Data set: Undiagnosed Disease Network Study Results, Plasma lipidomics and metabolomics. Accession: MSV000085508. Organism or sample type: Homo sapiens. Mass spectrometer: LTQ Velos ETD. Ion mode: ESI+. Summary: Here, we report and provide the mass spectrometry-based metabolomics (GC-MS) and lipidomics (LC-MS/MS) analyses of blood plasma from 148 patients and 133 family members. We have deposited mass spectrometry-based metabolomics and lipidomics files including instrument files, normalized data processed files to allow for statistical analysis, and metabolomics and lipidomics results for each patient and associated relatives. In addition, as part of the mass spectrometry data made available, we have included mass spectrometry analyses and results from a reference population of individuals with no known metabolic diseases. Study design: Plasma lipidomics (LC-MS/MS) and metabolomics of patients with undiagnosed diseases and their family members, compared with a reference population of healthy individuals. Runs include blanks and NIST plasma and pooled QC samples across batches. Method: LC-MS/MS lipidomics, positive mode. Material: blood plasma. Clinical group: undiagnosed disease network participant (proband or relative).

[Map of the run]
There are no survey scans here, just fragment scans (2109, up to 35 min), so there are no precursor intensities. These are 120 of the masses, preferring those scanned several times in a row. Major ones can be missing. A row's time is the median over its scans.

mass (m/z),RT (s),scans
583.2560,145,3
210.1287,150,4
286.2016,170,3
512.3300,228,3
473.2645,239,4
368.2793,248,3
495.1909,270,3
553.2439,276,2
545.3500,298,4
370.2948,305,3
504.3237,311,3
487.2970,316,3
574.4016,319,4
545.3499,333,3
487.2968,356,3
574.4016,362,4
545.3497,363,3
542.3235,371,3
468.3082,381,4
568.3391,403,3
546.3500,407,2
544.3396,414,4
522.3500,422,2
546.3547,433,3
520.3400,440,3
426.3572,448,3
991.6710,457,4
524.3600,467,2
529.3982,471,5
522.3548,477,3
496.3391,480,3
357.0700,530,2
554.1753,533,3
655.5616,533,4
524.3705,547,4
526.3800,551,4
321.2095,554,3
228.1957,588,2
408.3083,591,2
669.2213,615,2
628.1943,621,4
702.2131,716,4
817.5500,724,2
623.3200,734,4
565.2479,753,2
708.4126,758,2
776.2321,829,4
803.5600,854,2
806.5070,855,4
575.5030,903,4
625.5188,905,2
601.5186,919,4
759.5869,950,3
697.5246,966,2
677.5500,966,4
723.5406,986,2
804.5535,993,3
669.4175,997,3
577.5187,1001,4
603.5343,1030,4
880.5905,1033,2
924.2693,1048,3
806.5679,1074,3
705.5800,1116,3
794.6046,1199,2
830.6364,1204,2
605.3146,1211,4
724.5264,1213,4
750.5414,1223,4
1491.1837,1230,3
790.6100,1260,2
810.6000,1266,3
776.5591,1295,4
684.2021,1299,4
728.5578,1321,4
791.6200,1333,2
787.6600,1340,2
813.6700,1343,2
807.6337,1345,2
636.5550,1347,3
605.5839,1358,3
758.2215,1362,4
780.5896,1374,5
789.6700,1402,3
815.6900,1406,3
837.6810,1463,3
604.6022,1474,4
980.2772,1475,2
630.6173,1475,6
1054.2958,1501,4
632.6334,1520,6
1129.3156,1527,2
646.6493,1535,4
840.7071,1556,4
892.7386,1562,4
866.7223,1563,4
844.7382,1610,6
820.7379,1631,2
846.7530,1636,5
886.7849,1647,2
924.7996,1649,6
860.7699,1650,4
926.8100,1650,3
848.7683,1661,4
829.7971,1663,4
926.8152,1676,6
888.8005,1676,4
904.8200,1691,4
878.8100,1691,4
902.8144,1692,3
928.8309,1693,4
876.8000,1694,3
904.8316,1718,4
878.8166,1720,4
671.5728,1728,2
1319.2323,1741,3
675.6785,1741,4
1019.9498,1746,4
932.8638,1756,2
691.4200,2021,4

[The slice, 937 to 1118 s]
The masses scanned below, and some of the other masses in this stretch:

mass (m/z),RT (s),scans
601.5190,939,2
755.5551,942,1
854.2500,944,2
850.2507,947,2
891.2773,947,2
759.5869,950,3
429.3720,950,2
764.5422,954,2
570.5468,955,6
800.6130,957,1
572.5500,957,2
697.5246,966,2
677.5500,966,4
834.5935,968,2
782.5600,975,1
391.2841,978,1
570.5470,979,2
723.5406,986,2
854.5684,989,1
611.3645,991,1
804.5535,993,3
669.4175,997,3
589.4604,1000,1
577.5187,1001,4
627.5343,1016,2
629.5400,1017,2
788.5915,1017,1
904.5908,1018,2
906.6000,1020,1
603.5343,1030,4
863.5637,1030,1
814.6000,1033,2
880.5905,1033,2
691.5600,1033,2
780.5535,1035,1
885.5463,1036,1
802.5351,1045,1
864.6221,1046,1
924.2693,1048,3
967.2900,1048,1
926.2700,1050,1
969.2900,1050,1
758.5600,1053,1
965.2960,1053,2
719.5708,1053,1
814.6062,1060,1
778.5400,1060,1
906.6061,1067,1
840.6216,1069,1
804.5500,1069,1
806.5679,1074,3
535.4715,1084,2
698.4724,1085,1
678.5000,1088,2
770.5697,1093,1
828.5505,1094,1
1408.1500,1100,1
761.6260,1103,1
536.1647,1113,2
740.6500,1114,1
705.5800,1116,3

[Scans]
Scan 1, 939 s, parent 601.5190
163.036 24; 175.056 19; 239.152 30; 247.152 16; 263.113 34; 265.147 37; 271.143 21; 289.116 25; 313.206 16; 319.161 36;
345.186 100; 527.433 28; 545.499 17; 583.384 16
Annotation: Ion formula probably C39H69O4+. This scan alone may not settle the call. Some main peaks are unassigned, so the spectrum may be mixed.

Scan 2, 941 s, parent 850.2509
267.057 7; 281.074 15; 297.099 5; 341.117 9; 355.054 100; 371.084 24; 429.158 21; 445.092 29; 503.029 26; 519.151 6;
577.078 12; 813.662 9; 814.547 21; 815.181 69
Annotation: Likely siloxane background ion. This scan alone may not settle the call.

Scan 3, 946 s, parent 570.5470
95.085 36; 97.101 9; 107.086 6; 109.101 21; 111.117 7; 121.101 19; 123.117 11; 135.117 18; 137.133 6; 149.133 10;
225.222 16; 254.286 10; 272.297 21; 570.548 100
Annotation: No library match. No formula scored well. By mass alone: 149.133 C11H17+, 137.133 C10H17+, 135.117 C10H15+, 123.117 C9H15+, 121.101 C9H13+, 111.117 C8H15+, 109.101 C8H13+, 107.086 C8H11+, 97.101 C7H13+, 95.085 C7H11+.

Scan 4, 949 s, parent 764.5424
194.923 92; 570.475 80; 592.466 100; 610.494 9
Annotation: Ion formula probably C40H79NO10P+. This scan alone may not settle the call.

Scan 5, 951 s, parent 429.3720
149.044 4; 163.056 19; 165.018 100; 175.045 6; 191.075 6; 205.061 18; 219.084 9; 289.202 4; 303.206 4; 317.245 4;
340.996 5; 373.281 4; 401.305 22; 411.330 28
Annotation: The ion is C29H49O2+. This scan alone may not settle the call. Some main peaks are unassigned, so the spectrum may be mixed.

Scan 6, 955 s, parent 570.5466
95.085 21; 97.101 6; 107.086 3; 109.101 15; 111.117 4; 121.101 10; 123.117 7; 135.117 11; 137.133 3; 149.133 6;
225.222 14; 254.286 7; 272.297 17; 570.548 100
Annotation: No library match. No formula scored well. By mass alone: 149.133 C11H17+, 137.133 C10H17+, 135.117 C10H15+, 123.117 C9H15+, 121.101 C9H13+, 111.117 C8H15+, 109.101 C8H13+, 107.086 C8H11+, 97.101 C7H13+, 95.085 C7H11+.

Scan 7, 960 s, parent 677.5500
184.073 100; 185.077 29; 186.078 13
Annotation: Likely inorganic or metal-containing ion. This scan alone may not settle the call.

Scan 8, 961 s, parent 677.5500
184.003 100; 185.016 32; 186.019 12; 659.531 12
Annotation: Ion formula probably C37H76N2O6P+. The selected precursor is its M+2 isotope peak.

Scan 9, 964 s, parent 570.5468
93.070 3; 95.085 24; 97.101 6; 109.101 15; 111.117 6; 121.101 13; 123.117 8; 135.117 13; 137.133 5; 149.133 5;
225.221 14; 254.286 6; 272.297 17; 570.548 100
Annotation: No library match. No formula scored well. By mass alone: 149.133 C11H17+, 137.133 C10H17+, 135.117 C10H15+, 123.117 C9H15+, 121.101 C9H13+, 111.117 C8H15+, 109.101 C8H13+, 97.101 C7H13+, 95.085 C7H11+, 93.070 C7H9+.

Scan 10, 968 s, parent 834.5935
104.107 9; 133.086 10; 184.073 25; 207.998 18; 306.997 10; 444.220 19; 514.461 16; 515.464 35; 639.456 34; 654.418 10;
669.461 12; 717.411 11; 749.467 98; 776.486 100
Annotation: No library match. No formula scored well. By mass alone: 133.086 C6H13O3+, 104.107 C5H14NO+.

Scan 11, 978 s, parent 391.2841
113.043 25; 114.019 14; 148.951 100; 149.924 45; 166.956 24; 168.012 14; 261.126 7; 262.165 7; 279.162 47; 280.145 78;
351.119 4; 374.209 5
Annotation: Ion formula probably C24H39O4+. This scan alone may not settle the call. Some main peaks are unassigned, so the spectrum may be mixed.

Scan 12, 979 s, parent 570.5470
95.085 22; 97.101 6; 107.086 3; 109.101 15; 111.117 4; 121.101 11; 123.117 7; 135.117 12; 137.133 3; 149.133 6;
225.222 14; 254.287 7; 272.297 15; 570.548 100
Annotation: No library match. No formula scored well. By mass alone: 149.133 C11H17+, 137.133 C10H17+, 135.117 C10H15+, 123.117 C9H15+, 121.101 C9H13+, 111.117 C8H15+, 109.101 C8H13+, 107.086 C8H11+, 97.101 C7H13+, 95.085 C7H11+.

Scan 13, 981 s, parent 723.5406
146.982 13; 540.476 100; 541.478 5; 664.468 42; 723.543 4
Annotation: A weak lead: SM 34:2;O2, C39H77N2O6P, [M+Na]+.
Fragment ions: 723.543 C39H77N2NaO6P+ precursor; 664.468 C36H68NNaO6P+; 540.476 C34H63NNaO2+; 146.982 C2H5NaO4P+

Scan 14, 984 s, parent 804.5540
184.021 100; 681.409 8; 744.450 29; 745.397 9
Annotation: Ion formula probably C46H79NO8P+. This scan alone may not settle the call.

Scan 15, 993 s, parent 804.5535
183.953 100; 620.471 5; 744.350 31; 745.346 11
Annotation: Ion formula probably C46H79NO8P+. This scan alone may not settle the call. Some main peaks are unassigned, so the spectrum may be mixed.

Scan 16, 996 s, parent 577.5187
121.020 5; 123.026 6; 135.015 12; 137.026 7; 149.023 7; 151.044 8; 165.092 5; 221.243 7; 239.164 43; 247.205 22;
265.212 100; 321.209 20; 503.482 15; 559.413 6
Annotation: Ion formula probably C37H69O4+. Some main peaks are unassigned, so the spectrum may be mixed.

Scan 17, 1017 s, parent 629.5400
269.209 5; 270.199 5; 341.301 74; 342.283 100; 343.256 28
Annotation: Ion formula probably C41H71O4+. The selected precursor is its M+2 isotope peak.

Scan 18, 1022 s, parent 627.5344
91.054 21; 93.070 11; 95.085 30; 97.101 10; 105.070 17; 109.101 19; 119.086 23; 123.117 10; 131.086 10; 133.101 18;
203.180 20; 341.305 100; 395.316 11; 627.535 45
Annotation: Ion formula probably C41H71O4+.
Fragment ions: 627.535 C41H71O4+ precursor; 395.316 C24H43O4+; 341.305 C21H41O3+; 203.180 C15H23+; 133.101 C10H13+; 131.086 C10H11+; 123.117 C9H15+; 119.086 C9H11+; 109.101 C8H13+; 105.070 C8H9+; 97.101 C7H13+; 95.085 C7H11+; 93.070 C7H9+; 91.054 C7H7+

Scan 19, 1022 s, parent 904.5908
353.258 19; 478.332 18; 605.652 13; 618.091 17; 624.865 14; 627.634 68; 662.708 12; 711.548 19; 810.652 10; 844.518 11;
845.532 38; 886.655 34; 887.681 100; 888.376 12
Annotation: Ion formula probably C47H87NO13P+. This scan alone may not settle the call. Some main peaks are unassigned, so the spectrum may be mixed.

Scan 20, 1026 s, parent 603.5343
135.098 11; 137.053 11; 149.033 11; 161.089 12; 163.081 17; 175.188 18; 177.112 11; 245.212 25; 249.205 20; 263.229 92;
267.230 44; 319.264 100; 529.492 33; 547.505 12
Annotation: Ion formula probably C39H71O4+.

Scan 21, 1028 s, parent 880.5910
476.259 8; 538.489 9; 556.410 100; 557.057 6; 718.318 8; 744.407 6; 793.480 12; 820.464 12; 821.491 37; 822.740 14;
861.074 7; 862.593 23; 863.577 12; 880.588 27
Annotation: Ion formula probably C45H87NO13P+. This scan alone may not settle the call.

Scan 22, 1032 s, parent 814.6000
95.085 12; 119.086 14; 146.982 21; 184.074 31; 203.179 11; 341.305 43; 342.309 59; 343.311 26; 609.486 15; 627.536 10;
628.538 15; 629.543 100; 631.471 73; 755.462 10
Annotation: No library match. No formula scored well. By mass alone: 119.086 C9H11+, 95.085 C7H11+.

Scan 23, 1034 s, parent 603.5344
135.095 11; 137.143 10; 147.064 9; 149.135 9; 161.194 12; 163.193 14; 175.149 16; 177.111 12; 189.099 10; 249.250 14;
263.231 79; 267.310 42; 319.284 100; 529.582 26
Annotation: Ion formula probably C39H71O4+. Some main peaks are unassigned, so the spectrum may be mixed.

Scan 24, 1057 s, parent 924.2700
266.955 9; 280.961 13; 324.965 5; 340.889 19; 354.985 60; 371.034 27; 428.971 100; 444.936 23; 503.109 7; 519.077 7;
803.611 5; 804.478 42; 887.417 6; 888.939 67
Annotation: Likely siloxane background ion. This scan alone may not settle the call.

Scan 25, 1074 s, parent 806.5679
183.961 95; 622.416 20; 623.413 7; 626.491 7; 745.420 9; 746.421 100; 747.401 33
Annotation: Ion formula probably C46H81NO8P+. This scan alone may not settle the call. Some main peaks are unassigned, so the spectrum may be mixed.

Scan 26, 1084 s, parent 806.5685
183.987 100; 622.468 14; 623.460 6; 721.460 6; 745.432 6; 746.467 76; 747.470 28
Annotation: Ion formula probably C46H81NO8P+.

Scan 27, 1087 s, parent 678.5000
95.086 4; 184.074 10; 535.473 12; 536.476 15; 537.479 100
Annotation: Ion formula probably C44H69ClNO2+. This scan alone may not settle the call.

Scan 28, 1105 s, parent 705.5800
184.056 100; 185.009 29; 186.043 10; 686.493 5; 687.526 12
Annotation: Ion formula probably C40H82O7P+. This scan alone may not settle the call. Some main peaks are unassigned, so the spectrum may be mixed.

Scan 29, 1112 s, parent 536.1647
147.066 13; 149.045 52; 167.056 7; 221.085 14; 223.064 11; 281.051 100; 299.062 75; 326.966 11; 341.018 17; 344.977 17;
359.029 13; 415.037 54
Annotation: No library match. No formula scored well. By mass alone: 149.045 C5H9O5+, 147.066 C6H11O4+.

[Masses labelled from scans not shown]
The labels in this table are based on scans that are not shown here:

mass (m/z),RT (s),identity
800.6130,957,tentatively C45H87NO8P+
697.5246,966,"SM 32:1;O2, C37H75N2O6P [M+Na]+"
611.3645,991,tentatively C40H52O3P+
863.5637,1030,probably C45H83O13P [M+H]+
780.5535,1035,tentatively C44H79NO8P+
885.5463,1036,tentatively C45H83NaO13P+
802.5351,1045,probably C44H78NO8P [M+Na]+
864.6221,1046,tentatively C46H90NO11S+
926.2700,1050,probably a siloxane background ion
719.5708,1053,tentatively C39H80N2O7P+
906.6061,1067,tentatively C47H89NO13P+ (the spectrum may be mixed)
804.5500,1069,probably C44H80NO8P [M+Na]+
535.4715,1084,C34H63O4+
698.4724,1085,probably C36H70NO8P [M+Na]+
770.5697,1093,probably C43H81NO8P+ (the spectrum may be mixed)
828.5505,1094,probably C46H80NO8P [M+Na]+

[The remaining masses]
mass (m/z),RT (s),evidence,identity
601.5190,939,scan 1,tentatively C39H69O4+ (the spectrum may be mixed)
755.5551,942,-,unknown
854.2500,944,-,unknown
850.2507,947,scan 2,probably a siloxane background ion
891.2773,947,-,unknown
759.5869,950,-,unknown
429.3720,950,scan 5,probably C29H49O2+ (the spectrum may be mixed)
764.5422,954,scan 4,tentatively C40H79NO10P+
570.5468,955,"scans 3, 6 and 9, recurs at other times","unknown (perhaps background, or a peak's tail)"
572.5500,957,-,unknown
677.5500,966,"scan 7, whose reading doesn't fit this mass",unknown
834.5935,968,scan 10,unknown
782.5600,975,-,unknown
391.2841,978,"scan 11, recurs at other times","tentatively C24H39O4+ (the spectrum may be mixed) (perhaps background, or a peak's tail)"
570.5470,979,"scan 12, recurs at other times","unknown (perhaps background, or a peak's tail)"
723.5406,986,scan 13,"tentatively SM 34:2;O2, C39H77N2O6P [M+Na]+"
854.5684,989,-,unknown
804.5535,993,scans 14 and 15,tentatively C46H79NO8P+
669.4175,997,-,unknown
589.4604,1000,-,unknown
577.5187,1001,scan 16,tentatively C37H69O4+ (the spectrum may be mixed)
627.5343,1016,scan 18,tentatively C41H71O4+
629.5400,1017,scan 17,perhaps an isotope peak of C41H71O4+
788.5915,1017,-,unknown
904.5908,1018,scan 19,tentatively C47H87NO13P+ (the spectrum may be mixed)
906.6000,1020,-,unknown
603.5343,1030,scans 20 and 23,tentatively C39H71O4+
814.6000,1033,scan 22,unknown
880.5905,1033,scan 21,tentatively C45H87NO13P+
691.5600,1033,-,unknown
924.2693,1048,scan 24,probably a siloxane background ion
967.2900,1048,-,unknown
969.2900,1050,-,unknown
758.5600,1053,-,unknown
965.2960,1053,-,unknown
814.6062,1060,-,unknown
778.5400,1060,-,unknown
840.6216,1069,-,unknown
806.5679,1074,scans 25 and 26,tentatively C46H81NO8P+ (the spectrum may be mixed)
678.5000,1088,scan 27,tentatively C44H69ClNO2+
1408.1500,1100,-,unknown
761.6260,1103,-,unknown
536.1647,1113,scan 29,unknown
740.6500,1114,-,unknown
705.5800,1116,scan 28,tentatively C40H82O7P+ (the spectrum may be mixed)